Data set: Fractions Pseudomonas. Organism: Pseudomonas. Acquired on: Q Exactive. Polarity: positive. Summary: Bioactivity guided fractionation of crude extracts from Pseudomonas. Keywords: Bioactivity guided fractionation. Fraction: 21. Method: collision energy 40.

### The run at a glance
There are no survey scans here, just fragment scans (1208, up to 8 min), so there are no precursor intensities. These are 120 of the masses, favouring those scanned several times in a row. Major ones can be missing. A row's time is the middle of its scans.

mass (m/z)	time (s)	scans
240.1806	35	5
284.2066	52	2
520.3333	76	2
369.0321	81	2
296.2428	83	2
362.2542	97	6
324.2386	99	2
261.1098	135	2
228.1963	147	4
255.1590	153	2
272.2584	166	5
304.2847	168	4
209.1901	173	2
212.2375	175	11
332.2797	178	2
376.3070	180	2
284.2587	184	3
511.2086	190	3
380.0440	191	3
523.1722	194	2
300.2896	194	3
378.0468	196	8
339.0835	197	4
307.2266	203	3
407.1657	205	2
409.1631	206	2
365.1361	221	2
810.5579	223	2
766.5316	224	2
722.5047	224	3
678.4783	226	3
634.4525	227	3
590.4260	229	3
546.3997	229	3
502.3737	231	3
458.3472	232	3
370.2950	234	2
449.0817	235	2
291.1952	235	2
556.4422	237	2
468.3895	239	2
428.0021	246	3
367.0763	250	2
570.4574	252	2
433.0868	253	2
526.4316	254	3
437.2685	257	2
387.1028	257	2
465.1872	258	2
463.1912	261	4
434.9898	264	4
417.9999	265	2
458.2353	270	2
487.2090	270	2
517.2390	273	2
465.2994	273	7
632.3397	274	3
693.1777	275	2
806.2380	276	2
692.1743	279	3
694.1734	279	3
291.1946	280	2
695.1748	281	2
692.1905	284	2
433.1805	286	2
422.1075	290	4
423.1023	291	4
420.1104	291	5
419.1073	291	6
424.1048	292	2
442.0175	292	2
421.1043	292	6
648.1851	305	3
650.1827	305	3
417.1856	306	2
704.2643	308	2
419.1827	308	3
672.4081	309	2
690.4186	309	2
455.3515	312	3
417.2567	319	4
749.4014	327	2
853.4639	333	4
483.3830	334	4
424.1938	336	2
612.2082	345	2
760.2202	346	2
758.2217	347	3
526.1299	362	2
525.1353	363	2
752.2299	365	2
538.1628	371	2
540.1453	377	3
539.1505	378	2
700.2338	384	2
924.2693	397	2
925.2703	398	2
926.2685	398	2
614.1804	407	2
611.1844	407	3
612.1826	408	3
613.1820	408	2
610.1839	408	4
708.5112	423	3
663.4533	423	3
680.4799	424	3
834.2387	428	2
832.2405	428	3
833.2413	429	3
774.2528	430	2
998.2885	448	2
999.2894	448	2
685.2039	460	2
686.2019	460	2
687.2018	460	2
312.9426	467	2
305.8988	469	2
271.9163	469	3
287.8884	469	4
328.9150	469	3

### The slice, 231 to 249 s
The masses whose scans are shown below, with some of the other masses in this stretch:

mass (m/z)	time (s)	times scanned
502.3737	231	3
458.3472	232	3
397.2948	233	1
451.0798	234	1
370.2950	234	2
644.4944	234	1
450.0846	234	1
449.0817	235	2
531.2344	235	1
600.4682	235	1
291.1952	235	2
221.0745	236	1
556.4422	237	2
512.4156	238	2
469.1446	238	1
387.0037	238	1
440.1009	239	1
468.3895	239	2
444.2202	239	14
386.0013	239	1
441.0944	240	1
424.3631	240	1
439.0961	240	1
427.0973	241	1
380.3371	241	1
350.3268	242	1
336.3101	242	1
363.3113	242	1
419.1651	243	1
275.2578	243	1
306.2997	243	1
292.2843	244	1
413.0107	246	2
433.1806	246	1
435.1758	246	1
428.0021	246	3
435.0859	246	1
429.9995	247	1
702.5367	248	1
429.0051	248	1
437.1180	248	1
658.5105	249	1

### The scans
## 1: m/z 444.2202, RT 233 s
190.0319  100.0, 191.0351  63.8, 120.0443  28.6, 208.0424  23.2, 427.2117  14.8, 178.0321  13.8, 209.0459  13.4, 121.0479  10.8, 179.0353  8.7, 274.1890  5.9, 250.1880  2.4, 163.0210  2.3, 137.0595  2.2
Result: Ion C25H34NO4S+, likely [M+H]+ of C25H33NO4S; structure open. A better scan would help confirm this.
Peak assignments: 208.0424 C10H10NO2S+ | 190.0319 C10H8NOS+ | 178.0321 C9H8NOS+ | 120.0443 C7H6NO+

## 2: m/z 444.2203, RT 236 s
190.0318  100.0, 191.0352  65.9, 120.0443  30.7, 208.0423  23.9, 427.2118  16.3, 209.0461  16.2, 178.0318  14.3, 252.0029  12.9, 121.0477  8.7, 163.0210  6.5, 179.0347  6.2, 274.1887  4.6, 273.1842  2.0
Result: Ion C25H34NO4S+, likely [M+H]+ of C25H33NO4S; structure open. A better scan would help confirm this.
Peak assignments: 209.0461 C13H7NO2+• | 208.0423 C10H10NO2S+ | 190.0318 C10H8NOS+ | 178.0318 C9H8NOS+ | 163.0210 C9H7OS+ | 120.0443 C7H6NO+

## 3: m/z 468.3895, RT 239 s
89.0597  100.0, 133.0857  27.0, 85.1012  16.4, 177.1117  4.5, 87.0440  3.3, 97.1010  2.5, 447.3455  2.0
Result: Ion C24H54NO7+, likely [M+NH4]+ of C24H50O7; structure open. Class: Organooxygen compounds.
Peak assignments: 85.1012 C6H13+
Candidates for C24H50O7 [M+NH4]+, with the chance of each: Hexaethylene glycol monododecyl ether, CCCCCCCCCCCCOCCOCCOCCOCCOCCOCCO, p=9% | CCCCCCCCCCC(C)OCCOCCOCCOCCOCCOCCO (in silico), p=5% | CCCCCCCC(CCCC)OCCOCCOCCOCCOCCOCCO, p=4% | other, p=82%

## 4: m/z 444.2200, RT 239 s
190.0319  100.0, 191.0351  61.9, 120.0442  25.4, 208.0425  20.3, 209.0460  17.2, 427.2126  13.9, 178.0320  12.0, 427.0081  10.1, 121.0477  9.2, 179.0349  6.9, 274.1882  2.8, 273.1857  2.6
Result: Ion C25H34NO4S+, likely [M+H]+ of C25H33NO4S; structure open. A better scan would help confirm this.
Peak assignments: 209.0460 C13H7NO2+• | 208.0425 C10H10NO2S+ | 190.0319 C10H8NOS+ | 178.0320 C9H8NOS+ | 120.0442 C7H6NO+

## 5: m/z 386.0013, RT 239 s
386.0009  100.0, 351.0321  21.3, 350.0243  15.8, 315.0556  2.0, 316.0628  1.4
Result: Ion C19H11Cl3N3+, likely [M+H]+ of C19H10Cl3N3; structure open.
Peak assignments: 386.0009 C19H11Cl3N3+ precursor | 351.0321 C19H11Cl2N3+• | 350.0243 C19H10Cl2N3+ (HCl lost) | 316.0628 C19H11ClN3+ (Cl2 lost)
Candidates for C19H10Cl3N3 [M+H]+, with the chance of each: [C-]#[N+]c1c(Cl)ccc(-c2cc(Cl)cc3c2[nH]c2c(C)nccc23)c1Cl, p=48% | Cc1nccc2c1[nH]c1c(-c3ccc(Cl)c(C#N)c3Cl)cc(Cl)cc12, p=14% | other, p=38%

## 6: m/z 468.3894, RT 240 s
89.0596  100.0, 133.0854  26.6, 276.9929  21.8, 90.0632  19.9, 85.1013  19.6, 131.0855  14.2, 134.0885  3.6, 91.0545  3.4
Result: Ion C24H54NO7+, likely [M+NH4]+ of C24H50O7; structure open.
Peak assignments: 131.0855 C10H11+ | 85.1013 C6H13+
Candidates for C24H50O7 [M+NH4]+, with the chance of each: Hexaethylene glycol monododecyl ether, CCCCCCCCCCCCOCCOCCOCCOCCOCCOCCO, p=52% | other, p=48%

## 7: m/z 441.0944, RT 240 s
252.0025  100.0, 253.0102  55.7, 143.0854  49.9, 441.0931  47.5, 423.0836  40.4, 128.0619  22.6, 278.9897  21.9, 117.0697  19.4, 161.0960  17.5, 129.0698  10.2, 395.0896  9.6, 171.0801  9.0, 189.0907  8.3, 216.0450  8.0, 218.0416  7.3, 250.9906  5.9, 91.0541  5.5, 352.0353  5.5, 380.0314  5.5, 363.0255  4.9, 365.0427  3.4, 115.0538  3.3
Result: Precursor loses H2O to 423.0836. Low-mass fragments fit 143.0854 C11H11+, 129.0698 C10H9+, 117.0697 C9H9+, 91.0541 C7H7+.

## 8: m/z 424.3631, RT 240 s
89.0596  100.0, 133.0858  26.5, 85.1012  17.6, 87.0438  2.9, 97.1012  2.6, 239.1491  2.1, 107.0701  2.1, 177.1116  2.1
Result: [M+NH4]+ of C22H46O6: Laureth-5, CCCCCCCCCCCCOCCOCCOCCOCCOCCO, or an isomer much like it. Class: Organooxygen compounds.
Peak assignments: 85.1012 C6H13+
Candidates for C22H46O6 [M+NH4]+, with the chance of each: Laureth-5, CCCCCCCCCCCCOCCOCCOCCOCCOCCO, p=40% | other, p=60%

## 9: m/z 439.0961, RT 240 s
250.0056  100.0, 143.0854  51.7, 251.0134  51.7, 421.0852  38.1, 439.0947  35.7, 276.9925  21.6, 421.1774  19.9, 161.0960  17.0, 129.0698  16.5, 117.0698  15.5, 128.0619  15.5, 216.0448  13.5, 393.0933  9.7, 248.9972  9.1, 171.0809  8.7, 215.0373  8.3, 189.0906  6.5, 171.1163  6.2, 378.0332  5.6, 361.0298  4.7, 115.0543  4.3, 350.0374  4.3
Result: Precursor loses H2O to 421.0852. Low-mass fragments fit 171.1163 C13H15+, 143.0854 C11H11+, 129.0698 C10H9+, 117.0698 C9H9+. Tentative formulas, best first: C18H19N2O11+, score 0.37; C24H21Cl2N2O2+, score 0.18.

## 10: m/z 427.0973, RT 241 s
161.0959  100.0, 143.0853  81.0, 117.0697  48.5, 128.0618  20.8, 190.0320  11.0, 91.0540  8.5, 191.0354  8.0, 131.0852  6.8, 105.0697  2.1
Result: Low-mass fragments fit 143.0853 C11H11+, 131.0852 C10H11+, 117.0697 C9H9+, 91.0540 C7H7+. Tentative formulas, best first: C26H16FO5+, score 0.22.

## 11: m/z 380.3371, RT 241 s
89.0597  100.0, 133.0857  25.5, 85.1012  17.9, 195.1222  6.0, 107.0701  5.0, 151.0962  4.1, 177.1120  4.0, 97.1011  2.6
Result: Likely 3,6,9,12-Tetraoxatetracosan-1-ol, CCCCCCCCCCCCOCCOCCOCCOCCO or a close isomer (C20H42O5, [M+NH4]+). Class: Organooxygen compounds.
Peak assignments: 195.1222 C8H19O5+ | 151.0962 C6H15O4+ | 107.0701 C4H11O3+ | 85.1012 C6H13+

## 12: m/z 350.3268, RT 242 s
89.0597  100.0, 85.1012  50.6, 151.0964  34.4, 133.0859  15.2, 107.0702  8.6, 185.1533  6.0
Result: Tentatively 2-[2-(2-tridecoxyethoxy)ethoxy]ethanol, CCCCCCCCCCCCCOCCOCCOCCO or a related isomer (C19H40O4, [M+NH4]+). Class: Organooxygen compounds.
Peak assignments: 185.1533 C11H21O2+ | 151.0964 C6H15O4+ | 107.0702 C4H11O3+ | 85.1012 C6H13+

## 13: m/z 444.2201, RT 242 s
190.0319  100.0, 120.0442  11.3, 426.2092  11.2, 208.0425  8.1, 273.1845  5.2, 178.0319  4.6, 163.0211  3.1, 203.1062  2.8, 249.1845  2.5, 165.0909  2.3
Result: Ion C25H34NO4S+, likely [M+H]+ of C25H33NO4S; structure open.
Peak assignments: 426.2092 C25H32NO3S+ (H2O lost) | 273.1845 C18H25O2+ | 208.0425 C10H10NO2S+ | 190.0319 C10H8NOS+ | 178.0319 C9H8NOS+ | 120.0442 C7H6NO+

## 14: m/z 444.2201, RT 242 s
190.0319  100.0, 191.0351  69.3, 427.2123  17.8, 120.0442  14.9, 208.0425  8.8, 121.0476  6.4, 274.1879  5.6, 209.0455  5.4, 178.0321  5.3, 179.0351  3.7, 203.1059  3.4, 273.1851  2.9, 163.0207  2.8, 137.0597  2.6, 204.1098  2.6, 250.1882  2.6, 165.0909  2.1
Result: Ion C25H34NO4S+, likely [M+H]+ of C25H33NO4S; structure open. A better scan would help confirm this.
Peak assignments: 208.0425 C10H10NO2S+ | 190.0319 C10H8NOS+ | 178.0321 C9H8NOS+ | 120.0442 C7H6NO+

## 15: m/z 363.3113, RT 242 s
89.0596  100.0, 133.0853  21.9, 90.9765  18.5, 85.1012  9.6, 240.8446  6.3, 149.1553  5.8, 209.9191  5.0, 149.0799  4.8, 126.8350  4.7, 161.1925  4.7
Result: Appears at about the same time as scan 11, and the two masses fit one molecule, C20H42O5, as [M+NH4]+ there and [M+H]+ here. Tentatively 3,6,9,12-Tetraoxatetracosan-1-ol, CCCCCCCCCCCCOCCOCCOCCOCCO or a related isomer (C20H42O5, [M+H]+).
Peak assignments: 149.0799 C6H13O4+ | 85.1012 C6H13+
Candidates for C20H42O5 [M+H]+, with the chance of each: 3,6,9,12-Tetraoxatetracosan-1-ol, CCCCCCCCCCCCOCCOCCOCCOCCO, p=38% | other, p=62%

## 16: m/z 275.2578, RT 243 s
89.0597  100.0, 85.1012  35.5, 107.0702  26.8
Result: Tentatively 2-(2-dodecoxyethoxy)ethanol, CCCCCCCCCCCCOCCOCCO or a related isomer (C16H34O3, [M+H]+). Class: Organooxygen compounds.
Peak assignments: 107.0702 C4H11O3+ | 85.1012 C6H13+
Candidates for C16H34O3 [M+H]+, with the chance of each: 2-(2-dodecoxyethoxy)ethanol, CCCCCCCCCCCCOCCOCCO, p=44% | other, p=56%

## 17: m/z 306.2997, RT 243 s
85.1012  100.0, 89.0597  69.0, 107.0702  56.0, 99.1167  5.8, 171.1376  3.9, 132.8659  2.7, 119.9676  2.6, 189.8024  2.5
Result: Ion C17H40NO3+, likely [M+NH4]+ of C17H36O3; structure open.
Peak assignments: 107.0702 C4H11O3+ | 99.1167 C7H15+ | 85.1012 C6H13+
Candidates for C17H36O3 [M+NH4]+, with the chance of each: 2-(2-tridecoxyethoxy)ethanol, CCCCCCCCCCCCCOCCOCCO, p=16% | 2-[2-(11-methyldodecoxy)ethoxy]ethanol, CC(C)CCCCCCCCCCOCCOCCO, p=8% | CCC(C)CCCCCCCCCOCCOCCO (in silico), p=3% | other, p=73%

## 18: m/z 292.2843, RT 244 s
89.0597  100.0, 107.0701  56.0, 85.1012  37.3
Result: Comes out with scan 16, and together they fit one molecule, C16H34O3, as [M+H]+ there and [M+NH4]+ here. The ion is then C16H38NO3+.
Peak assignments: 107.0701 C4H11O3+ | 85.1012 C6H13+
Candidates for C16H34O3 [M+NH4]+, with the chance of each: 2-(2-dodecoxyethoxy)ethanol, CCCCCCCCCCCCOCCOCCO, p=33% | 2-[2-(10-methylundecoxy)ethoxy]ethanol, CC(C)CCCCCCCCCOCCOCCO, p=4% | 2-[2-(9-methylundecoxy)ethoxy]ethanol, CCC(C)CCCCCCCCOCCOCCO, p=3% | other, p=60%

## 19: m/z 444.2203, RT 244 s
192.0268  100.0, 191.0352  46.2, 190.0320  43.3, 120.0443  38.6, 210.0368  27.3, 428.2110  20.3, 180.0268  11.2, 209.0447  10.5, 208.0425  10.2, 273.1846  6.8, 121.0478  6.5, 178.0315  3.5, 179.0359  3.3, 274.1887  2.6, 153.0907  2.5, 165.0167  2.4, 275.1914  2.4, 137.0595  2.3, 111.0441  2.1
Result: The ion is C25H34NO4S+. A better scan would help confirm this.

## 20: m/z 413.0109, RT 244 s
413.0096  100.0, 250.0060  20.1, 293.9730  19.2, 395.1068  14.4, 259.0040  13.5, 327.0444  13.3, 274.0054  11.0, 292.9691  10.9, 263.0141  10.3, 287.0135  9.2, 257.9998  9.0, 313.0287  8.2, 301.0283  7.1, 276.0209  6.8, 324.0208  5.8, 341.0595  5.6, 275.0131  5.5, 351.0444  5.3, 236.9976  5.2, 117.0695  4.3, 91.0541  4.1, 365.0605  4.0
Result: Ion C20H12Cl2N3OS+, likely [M+H]+ of C20H11Cl2N3OS; structure open. Class: Quinolines and derivatives. The selected precursor is its M+1 isotope peak.

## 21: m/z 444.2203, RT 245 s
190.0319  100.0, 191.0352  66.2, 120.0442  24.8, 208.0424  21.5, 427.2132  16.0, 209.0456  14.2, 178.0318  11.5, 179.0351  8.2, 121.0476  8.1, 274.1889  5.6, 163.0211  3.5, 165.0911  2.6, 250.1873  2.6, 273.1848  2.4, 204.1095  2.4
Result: Ion C25H34NO4S+, likely [M+H]+ of C25H33NO4S; structure open. A better scan would help confirm this.
Peak assignments: 208.0424 C10H10NO2S+ | 190.0319 C10H8NOS+ | 178.0318 C9H8NOS+ | 120.0442 C7H6NO+

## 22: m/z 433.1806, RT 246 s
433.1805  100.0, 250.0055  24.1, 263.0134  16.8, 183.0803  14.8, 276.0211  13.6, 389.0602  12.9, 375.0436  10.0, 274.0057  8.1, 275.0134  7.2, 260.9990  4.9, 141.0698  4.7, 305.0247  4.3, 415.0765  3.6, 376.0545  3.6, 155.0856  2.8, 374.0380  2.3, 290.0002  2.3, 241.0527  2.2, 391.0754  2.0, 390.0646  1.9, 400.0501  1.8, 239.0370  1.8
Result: Low-mass fragments fit 155.0856 C12H11+, 141.0698 C11H9+. Tentative formulas, best first: C24H31Cl2N2O+, score 0.13.

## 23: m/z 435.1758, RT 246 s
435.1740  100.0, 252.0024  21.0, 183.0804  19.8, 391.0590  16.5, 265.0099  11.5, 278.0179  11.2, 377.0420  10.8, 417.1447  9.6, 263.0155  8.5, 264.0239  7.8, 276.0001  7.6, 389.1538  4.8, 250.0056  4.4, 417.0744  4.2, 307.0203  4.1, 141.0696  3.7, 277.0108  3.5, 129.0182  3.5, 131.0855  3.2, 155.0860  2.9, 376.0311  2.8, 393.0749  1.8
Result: Low-mass fragments fit 155.0860 C12H11+, 141.0696 C11H9+, 131.0855 C10H11+.

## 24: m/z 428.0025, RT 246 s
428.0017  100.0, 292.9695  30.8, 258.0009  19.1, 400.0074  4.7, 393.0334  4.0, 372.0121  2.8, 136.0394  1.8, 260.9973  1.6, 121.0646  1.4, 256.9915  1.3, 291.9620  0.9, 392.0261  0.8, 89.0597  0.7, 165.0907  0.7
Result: Ion C20H12Cl2N3O2S+, likely [M+H]+ of C20H11Cl2N3O2S; structure open.
Peak assignments: 428.0017 C20H12Cl2N3O2S+ precursor | 400.0074 C19H12Cl2N3OS+ (CO lost) | 393.0334 C20H12ClN3O2S+• | 372.0121 C18H12Cl2N3S+ (C2O2 lost) | 292.9695 C13H7Cl2N2S+ | 260.9973 C13H7Cl2N2+ | 256.9915 C15H7Cl2+ | 136.0394 C7H6NO2+

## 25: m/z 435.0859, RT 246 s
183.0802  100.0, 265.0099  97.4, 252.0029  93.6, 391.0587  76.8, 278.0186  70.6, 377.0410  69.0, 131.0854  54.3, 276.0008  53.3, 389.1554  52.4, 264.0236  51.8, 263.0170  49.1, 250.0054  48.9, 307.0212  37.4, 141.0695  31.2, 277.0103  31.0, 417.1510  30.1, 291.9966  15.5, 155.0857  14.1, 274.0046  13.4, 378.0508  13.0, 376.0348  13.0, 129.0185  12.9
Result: Low-mass fragments fit 155.0857 C12H11+, 141.0695 C11H9+, 131.0854 C10H11+, 129.0185 C5H5O4+.

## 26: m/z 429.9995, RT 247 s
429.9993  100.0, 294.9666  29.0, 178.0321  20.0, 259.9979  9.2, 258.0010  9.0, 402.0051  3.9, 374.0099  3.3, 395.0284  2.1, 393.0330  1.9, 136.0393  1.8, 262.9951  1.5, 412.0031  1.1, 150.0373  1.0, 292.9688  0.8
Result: Ion formula probably C20H12Cl2N3O2S+. The selected precursor is its M+2 isotope peak.

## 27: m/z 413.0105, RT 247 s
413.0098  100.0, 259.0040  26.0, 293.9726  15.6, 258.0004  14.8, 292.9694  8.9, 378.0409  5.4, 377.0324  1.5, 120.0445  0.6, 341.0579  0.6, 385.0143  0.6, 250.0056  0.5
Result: The ion is C20H12Cl2N3OS+. The selected precursor is its M+1 isotope peak.

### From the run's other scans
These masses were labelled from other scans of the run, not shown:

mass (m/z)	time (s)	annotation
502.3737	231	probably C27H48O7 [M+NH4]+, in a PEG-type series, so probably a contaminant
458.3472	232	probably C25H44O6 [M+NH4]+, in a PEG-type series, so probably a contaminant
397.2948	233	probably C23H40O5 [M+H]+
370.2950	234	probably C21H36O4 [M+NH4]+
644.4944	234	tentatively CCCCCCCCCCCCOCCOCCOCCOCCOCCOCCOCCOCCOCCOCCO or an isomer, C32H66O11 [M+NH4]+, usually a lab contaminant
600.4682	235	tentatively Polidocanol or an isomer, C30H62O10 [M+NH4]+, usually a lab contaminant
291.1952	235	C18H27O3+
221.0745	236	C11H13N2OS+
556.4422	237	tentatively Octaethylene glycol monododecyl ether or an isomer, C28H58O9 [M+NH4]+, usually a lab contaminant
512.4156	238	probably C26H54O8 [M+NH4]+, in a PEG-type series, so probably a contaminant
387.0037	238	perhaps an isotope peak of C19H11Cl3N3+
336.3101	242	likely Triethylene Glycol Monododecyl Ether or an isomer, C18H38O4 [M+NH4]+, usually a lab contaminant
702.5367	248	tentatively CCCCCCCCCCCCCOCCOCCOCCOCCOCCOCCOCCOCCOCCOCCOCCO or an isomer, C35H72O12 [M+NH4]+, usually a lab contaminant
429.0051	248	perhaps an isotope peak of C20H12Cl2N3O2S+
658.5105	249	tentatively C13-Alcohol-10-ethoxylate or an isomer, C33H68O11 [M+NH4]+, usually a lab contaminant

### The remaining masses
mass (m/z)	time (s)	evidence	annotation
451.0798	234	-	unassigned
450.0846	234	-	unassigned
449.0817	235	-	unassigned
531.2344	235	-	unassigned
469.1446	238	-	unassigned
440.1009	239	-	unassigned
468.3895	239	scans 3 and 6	probably C24H50O7 [M+NH4]+, in a PEG-type series, so probably a contaminant
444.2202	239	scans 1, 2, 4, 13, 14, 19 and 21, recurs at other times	probably C25H33NO4S [M+H]+ (perhaps background, or a peak's tail)
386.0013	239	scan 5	probably C19H10Cl3N3 [M+H]+
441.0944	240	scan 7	unassigned
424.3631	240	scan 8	Laureth-5 or an isomer, C22H46O6 [M+NH4]+, usually a lab contaminant
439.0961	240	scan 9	unassigned
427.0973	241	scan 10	unassigned
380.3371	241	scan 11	likely 3,6,9,12-Tetraoxatetracosan-1-ol or an isomer, C20H42O5 [M+NH4]+, usually a lab contaminant
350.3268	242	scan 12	tentatively 2-[2-(2-tridecoxyethoxy)ethoxy]ethanol or an isomer, C19H40O4 [M+NH4]+, usually a lab contaminant
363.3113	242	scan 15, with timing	probably [M+H]+ of the molecule that gives 380.3371 (likely 3,6,9,12-Tetraoxatetracosan-1-ol or an isomer), usually a lab contaminant
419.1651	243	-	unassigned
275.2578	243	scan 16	tentatively 2-(2-dodecoxyethoxy)ethanol or an isomer, C16H34O3 [M+H]+, usually a lab contaminant
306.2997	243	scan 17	probably C17H36O3 [M+NH4]+
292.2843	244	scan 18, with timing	probably [M+NH4]+ of the molecule that gives 275.2578 (tentatively 2-(2-dodecoxyethoxy)ethanol or an isomer), usually a lab contaminant
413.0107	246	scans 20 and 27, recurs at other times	perhaps an isotope peak of C20H12Cl2N3OS+ (perhaps background, or a peak's tail)
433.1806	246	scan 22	unassigned
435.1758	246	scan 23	unassigned
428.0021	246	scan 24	probably C20H11Cl2N3O2S [M+H]+
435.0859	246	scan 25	unassigned
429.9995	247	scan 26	perhaps an isotope peak of C20H12Cl2N3O2S+
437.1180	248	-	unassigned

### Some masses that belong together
- At 241 s, 2 masses probably come from one molecule, likely 3,6,9,12-Tetraoxatetracosan-1-ol or an isomer (C20H42O5), usually a lab contaminant: 380.3371 [M+NH4]+ and 363.3113 [M+H]+.
- At 243 s, 2 masses probably come from one molecule, tentatively 2-(2-dodecoxyethoxy)ethanol or an isomer (C16H34O3), usually a lab contaminant: 275.2578 [M+H]+ and 292.2843 [M+NH4]+.